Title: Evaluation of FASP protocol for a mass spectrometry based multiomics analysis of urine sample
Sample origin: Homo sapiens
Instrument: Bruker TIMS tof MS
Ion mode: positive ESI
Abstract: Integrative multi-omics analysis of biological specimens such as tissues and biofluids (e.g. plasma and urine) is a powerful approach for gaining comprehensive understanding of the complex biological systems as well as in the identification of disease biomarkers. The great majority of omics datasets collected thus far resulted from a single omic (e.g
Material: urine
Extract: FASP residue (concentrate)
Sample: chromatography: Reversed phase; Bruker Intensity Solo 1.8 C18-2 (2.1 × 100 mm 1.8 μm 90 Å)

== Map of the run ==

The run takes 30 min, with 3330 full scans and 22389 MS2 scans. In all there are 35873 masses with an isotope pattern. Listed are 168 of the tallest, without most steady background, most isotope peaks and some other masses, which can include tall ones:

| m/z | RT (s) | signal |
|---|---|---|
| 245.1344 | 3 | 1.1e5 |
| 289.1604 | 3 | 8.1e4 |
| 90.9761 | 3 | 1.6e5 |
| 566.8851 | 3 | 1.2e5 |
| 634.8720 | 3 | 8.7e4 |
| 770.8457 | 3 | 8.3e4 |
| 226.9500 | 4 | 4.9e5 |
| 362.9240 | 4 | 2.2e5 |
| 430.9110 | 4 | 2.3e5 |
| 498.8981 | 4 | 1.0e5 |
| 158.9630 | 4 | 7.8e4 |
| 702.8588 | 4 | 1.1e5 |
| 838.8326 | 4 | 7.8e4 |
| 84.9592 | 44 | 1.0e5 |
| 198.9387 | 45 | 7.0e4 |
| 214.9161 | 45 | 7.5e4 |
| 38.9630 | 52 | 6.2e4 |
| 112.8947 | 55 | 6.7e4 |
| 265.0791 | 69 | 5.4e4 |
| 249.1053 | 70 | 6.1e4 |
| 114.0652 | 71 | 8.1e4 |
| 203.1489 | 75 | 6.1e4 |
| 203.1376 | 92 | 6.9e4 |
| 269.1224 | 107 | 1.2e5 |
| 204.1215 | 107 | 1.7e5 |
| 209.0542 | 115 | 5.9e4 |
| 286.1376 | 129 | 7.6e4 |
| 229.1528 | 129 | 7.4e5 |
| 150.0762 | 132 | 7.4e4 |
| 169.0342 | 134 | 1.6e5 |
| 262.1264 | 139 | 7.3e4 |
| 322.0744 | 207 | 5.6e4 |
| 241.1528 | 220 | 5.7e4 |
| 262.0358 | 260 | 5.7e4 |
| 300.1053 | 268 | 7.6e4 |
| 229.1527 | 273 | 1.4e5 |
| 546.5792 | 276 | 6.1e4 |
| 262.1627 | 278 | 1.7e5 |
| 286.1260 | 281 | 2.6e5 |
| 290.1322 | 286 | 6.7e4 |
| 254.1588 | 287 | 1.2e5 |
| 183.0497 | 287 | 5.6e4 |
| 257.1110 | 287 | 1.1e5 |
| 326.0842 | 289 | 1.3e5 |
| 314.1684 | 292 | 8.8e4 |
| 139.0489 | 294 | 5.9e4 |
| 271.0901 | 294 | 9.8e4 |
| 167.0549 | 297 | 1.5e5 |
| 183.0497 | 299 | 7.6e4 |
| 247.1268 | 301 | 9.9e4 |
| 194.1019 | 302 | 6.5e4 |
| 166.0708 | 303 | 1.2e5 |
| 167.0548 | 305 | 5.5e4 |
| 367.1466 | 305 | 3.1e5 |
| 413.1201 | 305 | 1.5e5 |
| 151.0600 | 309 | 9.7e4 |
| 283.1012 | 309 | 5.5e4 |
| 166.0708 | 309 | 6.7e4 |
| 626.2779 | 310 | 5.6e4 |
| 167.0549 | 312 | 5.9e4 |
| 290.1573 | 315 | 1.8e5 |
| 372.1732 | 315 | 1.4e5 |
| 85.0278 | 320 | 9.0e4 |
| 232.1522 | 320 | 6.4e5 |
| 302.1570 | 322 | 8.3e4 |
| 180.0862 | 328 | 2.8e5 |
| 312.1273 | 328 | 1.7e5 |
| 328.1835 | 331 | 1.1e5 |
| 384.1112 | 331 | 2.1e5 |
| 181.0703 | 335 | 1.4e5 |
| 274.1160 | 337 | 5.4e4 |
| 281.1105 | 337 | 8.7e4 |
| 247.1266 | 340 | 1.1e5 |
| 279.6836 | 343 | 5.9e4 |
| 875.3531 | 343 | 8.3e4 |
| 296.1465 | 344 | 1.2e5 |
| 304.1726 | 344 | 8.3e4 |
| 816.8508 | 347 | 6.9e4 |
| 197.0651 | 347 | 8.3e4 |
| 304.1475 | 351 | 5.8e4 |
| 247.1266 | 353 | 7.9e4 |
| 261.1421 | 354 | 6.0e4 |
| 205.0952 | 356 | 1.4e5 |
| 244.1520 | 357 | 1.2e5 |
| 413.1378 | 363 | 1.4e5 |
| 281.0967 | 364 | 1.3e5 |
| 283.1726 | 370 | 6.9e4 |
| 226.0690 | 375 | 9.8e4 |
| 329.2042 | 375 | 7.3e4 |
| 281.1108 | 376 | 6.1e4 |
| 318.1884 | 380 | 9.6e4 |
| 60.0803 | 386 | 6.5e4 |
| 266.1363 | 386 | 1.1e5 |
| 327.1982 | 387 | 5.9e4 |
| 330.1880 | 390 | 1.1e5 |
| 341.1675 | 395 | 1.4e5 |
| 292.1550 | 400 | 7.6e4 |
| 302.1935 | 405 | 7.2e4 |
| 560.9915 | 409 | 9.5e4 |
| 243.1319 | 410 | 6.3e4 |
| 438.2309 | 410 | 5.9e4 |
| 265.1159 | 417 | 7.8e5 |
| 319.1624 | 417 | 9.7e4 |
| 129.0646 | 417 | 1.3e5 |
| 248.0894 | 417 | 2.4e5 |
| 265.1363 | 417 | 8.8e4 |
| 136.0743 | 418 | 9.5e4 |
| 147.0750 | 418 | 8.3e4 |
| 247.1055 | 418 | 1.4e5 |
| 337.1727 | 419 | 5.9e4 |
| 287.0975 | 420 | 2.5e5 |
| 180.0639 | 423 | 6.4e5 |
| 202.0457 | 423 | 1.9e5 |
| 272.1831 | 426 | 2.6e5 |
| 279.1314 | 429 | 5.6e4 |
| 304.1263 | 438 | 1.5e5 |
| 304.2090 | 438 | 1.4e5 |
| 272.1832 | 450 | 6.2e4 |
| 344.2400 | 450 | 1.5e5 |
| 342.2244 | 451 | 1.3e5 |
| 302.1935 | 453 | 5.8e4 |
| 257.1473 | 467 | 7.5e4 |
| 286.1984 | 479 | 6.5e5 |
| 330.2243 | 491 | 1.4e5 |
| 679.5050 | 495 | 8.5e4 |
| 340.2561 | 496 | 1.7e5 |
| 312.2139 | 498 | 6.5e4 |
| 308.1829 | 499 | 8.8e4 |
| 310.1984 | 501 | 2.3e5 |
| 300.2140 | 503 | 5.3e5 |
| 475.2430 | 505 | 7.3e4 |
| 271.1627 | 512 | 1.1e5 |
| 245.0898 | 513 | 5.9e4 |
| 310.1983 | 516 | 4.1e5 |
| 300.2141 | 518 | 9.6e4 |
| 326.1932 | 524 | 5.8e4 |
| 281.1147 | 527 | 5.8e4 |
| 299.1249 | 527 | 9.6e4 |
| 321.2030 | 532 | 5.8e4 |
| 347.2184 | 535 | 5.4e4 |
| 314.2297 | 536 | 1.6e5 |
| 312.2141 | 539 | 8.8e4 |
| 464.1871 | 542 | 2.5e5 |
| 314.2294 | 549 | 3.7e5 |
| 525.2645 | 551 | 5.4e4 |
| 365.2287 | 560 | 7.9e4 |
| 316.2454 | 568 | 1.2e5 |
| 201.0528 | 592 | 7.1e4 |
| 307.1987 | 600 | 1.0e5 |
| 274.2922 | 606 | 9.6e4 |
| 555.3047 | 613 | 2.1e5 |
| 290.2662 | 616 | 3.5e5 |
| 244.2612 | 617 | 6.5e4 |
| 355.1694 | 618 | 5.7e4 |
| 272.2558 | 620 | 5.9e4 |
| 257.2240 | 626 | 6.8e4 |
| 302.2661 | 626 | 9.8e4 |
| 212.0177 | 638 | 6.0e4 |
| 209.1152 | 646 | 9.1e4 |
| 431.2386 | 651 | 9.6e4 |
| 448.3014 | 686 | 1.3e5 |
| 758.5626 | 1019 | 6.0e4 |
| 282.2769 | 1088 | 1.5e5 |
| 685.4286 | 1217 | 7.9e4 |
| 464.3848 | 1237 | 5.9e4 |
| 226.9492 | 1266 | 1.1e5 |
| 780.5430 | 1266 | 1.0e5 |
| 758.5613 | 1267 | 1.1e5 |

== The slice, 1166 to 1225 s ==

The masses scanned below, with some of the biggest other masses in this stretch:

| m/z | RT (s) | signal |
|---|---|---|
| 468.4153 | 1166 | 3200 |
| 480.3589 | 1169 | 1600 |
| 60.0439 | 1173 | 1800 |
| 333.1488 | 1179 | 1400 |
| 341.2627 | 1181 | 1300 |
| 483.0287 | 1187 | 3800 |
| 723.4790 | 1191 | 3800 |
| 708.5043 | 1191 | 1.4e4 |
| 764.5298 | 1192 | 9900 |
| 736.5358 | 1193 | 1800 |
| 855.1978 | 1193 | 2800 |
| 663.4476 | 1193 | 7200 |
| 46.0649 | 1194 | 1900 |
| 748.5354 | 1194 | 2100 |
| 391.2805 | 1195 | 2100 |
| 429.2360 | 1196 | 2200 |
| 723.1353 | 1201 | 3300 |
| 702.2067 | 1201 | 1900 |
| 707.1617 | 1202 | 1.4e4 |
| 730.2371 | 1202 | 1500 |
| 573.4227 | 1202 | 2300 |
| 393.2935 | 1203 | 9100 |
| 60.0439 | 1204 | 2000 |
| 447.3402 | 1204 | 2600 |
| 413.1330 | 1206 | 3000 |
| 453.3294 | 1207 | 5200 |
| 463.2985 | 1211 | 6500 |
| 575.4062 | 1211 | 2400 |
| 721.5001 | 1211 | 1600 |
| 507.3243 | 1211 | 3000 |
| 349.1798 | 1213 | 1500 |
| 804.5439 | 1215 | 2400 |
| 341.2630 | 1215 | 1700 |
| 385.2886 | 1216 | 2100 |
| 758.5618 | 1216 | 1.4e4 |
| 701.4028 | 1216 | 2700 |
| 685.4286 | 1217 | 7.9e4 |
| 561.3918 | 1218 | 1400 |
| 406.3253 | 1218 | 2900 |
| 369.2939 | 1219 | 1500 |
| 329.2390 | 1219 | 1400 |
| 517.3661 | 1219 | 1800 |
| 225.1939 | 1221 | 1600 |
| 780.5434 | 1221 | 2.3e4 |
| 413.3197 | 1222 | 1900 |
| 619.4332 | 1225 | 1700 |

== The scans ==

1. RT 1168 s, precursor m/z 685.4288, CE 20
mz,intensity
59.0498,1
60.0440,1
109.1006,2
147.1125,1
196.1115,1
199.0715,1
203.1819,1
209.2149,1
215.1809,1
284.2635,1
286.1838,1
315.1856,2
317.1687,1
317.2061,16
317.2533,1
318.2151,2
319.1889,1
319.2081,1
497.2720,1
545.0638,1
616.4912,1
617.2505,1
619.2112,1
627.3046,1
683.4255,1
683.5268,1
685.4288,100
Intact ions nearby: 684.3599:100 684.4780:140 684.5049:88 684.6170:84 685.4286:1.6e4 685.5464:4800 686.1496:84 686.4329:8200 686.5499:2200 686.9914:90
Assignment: Tentative composition C42H63NaO4P+. Another ion of the same compound would help confirm this.

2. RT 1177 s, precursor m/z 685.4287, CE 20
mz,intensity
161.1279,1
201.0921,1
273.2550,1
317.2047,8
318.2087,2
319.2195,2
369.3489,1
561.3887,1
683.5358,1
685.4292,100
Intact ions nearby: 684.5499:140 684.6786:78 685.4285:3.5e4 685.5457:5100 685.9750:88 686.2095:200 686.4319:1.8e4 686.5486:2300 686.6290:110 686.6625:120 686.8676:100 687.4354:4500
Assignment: Composition C42H63NaO4P+; not identified further. Another ion of the same compound would help confirm this.

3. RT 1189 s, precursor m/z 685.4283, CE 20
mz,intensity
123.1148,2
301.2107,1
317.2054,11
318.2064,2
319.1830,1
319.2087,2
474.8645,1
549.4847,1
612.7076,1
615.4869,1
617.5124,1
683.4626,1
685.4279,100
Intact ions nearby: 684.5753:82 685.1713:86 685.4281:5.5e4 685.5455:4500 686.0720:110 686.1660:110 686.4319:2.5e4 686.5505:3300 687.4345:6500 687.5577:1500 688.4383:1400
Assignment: Composition C42H63NaO4P+; not identified further. Another ion of the same compound would help confirm this.

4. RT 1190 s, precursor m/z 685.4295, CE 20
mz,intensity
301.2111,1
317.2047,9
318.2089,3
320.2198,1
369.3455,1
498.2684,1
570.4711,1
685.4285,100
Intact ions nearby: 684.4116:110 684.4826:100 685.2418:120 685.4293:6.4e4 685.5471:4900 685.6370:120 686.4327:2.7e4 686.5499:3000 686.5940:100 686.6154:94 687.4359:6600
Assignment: Composition C42H63NaO4P+; not identified further. Another ion of the same compound would help confirm this.

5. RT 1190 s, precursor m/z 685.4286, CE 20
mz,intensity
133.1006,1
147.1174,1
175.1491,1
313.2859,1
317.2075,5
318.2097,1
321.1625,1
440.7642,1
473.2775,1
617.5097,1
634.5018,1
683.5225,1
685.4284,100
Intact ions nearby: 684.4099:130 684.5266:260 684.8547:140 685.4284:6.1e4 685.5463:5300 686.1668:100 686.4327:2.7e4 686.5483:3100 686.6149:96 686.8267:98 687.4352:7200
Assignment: Composition C42H63NaO4P+; not identified further. Another ion of the same compound would help confirm this.

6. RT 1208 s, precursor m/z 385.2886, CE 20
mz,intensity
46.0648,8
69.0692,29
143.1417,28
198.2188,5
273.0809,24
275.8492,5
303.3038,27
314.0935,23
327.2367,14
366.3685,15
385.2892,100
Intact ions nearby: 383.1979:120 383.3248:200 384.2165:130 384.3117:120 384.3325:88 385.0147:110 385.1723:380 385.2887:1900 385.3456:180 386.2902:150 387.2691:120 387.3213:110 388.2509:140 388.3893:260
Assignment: Low-mass fragments fit 143.1417 C9H19O+, 69.0692 C5H9+, 46.0648 C2H8N+.

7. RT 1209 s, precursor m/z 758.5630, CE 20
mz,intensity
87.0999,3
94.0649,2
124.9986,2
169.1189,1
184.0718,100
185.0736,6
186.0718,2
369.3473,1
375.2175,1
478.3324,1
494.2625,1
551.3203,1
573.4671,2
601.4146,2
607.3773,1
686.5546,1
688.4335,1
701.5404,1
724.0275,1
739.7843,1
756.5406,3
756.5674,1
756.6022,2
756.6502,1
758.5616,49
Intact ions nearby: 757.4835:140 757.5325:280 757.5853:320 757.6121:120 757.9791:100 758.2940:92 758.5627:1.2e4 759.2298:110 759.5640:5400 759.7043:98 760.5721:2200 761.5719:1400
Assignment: Fragments are those of a phosphatidylcholine. Mass fits PC 34:2, C42H80NO8P, as [M+H]+.
Annotated peaks:
- 184.0718 = C5H15NO4P+
- 758.5616 = precursor

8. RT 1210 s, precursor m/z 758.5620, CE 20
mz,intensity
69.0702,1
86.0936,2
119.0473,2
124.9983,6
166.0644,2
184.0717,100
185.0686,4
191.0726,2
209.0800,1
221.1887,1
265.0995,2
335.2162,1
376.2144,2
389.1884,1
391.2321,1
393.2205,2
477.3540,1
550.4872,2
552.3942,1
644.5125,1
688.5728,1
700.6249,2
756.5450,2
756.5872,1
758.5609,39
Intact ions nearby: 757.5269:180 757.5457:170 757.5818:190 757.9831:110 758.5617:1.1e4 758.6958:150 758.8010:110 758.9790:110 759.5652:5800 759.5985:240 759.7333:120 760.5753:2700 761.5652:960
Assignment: PC 34:2, C42H80NO8P, [M+H]+; phosphatidylcholine by its class-specific fragments.
Annotated peaks:
- 124.9983 = C2H6O4P+
- 184.0717 = C5H15NO4P+
- 758.5609 = precursor

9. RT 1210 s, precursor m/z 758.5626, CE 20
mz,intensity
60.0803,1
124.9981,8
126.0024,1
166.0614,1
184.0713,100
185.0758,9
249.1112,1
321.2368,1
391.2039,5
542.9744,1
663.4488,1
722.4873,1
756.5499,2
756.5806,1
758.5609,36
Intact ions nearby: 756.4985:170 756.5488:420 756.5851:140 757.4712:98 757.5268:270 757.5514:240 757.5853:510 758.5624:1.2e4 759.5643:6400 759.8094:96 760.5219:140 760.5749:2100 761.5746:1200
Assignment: [M+H]+ of PC 34:2, C42H80NO8P (rule-based lipid annotation).
Annotated peaks:
- 124.9981 = C2H6O4P+
- 184.0713 = C5H15NO4P+
- 758.5609 = precursor

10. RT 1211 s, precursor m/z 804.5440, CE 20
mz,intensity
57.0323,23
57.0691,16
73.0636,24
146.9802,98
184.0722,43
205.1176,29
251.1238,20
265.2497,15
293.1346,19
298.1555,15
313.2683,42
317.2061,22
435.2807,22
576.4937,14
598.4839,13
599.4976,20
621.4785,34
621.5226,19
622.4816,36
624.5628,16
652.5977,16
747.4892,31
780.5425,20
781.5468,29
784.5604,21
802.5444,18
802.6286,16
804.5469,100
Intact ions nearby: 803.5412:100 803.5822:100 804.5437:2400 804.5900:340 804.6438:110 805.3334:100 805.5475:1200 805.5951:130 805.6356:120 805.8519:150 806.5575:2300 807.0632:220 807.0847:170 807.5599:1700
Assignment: Tentatively the lipid PC 36:4 (C44H80NO8P, [M+Na]+). A better scan would help confirm this. Estimated probability 0.59.
Annotated peaks:
- 57.0323 = C3H5O+
- 57.0691 = C4H9+
- 73.0636 = C4H9O+
- 146.9802 = C2H5NaO4P+
- 205.1176 = C11H18NaO2+
- 251.1238 = C12H20NaO4+
- 265.2497 = C18H33O+
- 293.1346 = C14H22NaO5+
- 317.2061 = C18H30NaO3+
- 435.2807 = C20H45NaO6P+
- 624.5628 = C40H75NNaO2+
- 652.5977 = C42H79NNaO2+
- 747.4892 = C41H73NaO8P+
- 804.5469 = precursor

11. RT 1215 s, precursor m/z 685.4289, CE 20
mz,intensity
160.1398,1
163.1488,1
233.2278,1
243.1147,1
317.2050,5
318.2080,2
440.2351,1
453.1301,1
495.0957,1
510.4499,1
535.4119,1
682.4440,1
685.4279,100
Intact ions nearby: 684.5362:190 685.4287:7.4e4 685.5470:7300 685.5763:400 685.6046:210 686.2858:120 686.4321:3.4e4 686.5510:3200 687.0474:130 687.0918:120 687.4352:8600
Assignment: Composition C42H63NaO4P+; not identified further. Another ion of the same compound would help confirm this.

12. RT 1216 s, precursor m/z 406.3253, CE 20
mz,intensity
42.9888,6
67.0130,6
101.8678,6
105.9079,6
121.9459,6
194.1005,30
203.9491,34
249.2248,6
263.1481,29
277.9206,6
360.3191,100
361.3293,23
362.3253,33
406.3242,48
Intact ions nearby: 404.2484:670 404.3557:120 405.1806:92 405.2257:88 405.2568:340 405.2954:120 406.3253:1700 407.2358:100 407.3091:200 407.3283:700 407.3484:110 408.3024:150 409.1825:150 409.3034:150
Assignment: Tentative composition C23H45NNaO3+. Another ion of the same compound would help confirm this.

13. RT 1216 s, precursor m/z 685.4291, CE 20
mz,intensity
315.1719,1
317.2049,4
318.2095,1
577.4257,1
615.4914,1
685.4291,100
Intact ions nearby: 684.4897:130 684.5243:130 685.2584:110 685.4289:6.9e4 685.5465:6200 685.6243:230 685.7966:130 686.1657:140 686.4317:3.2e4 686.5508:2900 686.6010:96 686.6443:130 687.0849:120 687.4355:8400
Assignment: Composition C42H63NaO4P+; not identified further. Another ion of the same compound would help confirm this.

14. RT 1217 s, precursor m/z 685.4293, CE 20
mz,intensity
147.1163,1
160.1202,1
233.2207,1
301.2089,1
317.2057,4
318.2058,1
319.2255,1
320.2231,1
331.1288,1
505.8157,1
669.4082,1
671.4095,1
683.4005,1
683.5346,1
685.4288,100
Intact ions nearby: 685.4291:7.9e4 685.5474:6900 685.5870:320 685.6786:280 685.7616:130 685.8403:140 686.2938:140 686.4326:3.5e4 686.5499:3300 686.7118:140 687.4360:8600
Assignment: Composition C42H63NaO4P+; not identified further. Another ion of the same compound would help confirm this.

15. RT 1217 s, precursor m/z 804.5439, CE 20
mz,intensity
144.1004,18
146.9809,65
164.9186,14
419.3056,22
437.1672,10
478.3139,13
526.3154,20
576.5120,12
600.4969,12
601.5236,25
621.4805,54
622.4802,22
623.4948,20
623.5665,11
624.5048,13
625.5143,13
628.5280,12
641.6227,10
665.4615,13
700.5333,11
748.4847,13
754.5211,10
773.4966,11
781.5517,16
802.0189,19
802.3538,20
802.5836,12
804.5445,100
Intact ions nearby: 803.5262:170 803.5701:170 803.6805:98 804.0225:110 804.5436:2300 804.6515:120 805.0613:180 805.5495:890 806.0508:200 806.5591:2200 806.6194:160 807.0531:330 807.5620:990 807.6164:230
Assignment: Tentatively the lipid PC 36:4 (C44H80NO8P, [M+Na]+). A better scan would help confirm this. Estimated probability 0.59.
Annotated peaks:
- 144.1004 = C7H14NO2+
- 146.9809 = C2H5NaO4P+
- 437.1672 = C20H31NaO7P+
- 624.5048 = C35H72NNaO4P+
- 625.5143 = C41H69O4+
- 748.4847 = C40H72NNaO8P+
- 804.5445 = precursor

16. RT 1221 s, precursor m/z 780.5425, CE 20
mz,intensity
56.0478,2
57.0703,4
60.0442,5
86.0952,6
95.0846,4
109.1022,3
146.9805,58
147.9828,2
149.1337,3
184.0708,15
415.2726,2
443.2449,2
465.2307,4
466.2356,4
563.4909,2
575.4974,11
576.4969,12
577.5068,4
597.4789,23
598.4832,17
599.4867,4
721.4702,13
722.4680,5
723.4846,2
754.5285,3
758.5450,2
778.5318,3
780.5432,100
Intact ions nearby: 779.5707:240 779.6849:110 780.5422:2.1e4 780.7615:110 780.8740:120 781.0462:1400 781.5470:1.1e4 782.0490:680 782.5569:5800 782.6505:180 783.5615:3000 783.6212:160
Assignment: Ion C42H80NNaO8P+, likely [M+Na]+ of C42H80NO8P; structure open. Estimated probability 0.72. Class: Glycerophospholipids.
Annotated peaks:
- 57.0703 = C4H9+
- 60.0442 = C2H6NO+
- 86.0952 = C5H12N+
- 95.0846 = C7H11+
- 146.9805 = C2H5NaO4P+
- 721.4702 = C39H71NaO8P+
- 722.4680 = C38H70NNaO8P+
- 754.5285 = C40H78NNaO8P+
- 780.5432 = precursor

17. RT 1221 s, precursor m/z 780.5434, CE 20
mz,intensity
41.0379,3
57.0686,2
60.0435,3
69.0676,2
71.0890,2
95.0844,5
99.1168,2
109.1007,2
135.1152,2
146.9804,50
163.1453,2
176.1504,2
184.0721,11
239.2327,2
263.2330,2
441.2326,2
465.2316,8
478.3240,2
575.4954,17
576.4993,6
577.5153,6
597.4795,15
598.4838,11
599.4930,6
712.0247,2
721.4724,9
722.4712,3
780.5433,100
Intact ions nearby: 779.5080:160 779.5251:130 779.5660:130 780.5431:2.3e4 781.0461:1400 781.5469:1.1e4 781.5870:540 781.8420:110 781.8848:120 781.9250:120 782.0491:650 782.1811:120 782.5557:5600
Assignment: Tentatively the lipid PC 34:2 (C42H80NO8P, [M+Na]+). Estimated probability 0.65.
Annotated peaks:
- 41.0379 = C3H5+
- 60.0435 = C2H6NO+
- 95.0844 = C7H11+
- 109.1007 = C8H13+
- 146.9804 = C2H5NaO4P+
- 478.3240 = C22H50NNaO6P+
- 575.4954 = C35H68NaO4+
- 577.5153 = C37H69O4+
- 721.4724 = C39H71NaO8P+
- 780.5433 = precursor

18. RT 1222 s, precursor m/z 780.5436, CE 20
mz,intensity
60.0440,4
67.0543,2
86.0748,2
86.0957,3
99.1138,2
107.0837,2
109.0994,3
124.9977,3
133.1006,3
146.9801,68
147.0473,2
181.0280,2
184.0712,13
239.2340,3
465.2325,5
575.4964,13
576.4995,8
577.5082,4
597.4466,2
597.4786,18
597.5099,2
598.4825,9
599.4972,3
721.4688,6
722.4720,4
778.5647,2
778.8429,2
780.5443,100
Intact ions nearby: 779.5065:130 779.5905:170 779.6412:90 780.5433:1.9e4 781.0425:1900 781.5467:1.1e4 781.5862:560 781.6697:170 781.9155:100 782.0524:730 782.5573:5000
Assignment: Tentatively the lipid PC 34:2 (C42H80NO8P, [M+Na]+). Estimated probability 0.66.
Annotated peaks:
- 60.0440 = C2H6NO+
- 109.0994 = C8H13+
- 133.1006 = C10H13+
- 146.9801 = C2H5NaO4P+
- 575.4964 = C35H68NaO4+
- 780.5443 = precursor

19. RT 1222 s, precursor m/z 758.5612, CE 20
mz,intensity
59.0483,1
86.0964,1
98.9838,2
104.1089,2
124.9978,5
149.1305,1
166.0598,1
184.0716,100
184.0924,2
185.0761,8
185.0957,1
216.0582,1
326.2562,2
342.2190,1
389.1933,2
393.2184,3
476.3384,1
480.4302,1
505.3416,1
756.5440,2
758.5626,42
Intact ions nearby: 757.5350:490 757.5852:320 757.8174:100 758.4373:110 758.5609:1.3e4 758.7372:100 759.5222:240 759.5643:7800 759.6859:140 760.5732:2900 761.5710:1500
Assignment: PC 34:2, C42H80NO8P, [M+H]+; phosphatidylcholine by its class-specific fragments.
Annotated peaks:
- 184.0716 = C5H15NO4P+
- 758.5626 = precursor

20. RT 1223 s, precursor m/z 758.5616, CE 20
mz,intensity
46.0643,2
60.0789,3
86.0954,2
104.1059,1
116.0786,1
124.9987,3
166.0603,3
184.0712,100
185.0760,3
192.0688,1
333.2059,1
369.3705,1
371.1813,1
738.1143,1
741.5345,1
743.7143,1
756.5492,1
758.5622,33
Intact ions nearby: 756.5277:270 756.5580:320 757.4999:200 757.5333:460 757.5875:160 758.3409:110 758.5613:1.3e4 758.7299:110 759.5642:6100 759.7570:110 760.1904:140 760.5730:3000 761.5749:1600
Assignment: [M+H]+ of PC 34:2, C42H80NO8P (rule-based lipid annotation).
Annotated peaks:
- 184.0712 = C5H15NO4P+
- 758.5622 = precursor

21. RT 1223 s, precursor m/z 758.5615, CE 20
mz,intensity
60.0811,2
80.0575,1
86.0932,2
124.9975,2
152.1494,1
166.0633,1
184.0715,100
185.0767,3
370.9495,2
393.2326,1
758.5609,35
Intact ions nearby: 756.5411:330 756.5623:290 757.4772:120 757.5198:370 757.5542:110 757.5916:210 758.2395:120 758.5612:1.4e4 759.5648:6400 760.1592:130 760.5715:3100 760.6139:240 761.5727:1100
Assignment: Fragments are those of a phosphatidylcholine. Mass fits PC 34:2, C42H80NO8P, as [M+H]+.
Annotated peaks:
- 184.0715 = C5H15NO4P+
- 758.5609 = precursor

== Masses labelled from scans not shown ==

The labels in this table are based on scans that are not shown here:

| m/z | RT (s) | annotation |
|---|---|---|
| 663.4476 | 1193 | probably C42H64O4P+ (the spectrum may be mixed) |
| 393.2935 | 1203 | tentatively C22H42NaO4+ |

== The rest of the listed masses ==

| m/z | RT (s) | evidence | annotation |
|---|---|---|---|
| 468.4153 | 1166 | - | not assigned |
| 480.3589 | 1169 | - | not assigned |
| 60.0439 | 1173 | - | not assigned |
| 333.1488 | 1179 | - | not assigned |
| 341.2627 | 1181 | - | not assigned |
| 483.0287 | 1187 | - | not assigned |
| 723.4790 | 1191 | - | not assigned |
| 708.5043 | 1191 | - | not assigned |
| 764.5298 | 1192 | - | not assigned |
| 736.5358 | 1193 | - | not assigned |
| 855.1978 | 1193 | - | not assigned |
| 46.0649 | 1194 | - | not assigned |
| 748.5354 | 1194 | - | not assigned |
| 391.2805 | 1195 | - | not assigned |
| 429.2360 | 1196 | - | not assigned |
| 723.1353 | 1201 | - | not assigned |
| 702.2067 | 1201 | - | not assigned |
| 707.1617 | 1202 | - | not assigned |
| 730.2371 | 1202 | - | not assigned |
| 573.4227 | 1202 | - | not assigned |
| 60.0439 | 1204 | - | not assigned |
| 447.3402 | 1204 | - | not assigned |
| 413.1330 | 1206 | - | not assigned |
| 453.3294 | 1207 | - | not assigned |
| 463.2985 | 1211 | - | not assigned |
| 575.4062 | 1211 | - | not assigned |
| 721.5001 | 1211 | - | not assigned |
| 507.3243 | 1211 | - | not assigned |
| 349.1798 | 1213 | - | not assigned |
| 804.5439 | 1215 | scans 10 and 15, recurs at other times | tentatively PC 36:4, C44H80NO8P [M+Na]+ (perhaps background, or a peak's tail) |
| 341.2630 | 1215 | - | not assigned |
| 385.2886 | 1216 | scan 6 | not assigned |
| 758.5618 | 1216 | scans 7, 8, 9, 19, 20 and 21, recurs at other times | PC 34:2, C42H80NO8P [M+H]+ (perhaps background, or a peak's tail) |
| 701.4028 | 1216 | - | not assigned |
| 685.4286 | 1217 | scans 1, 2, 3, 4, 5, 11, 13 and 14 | tentatively C42H63NaO4P+ |
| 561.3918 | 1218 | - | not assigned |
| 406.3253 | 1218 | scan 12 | tentatively C23H45NNaO3+ |
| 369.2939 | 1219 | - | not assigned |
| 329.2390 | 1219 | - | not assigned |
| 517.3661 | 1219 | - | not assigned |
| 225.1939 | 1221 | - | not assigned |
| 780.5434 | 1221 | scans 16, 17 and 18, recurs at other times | tentatively PC 34:2, C42H80NO8P [M+Na]+ (perhaps background, or a peak's tail) |
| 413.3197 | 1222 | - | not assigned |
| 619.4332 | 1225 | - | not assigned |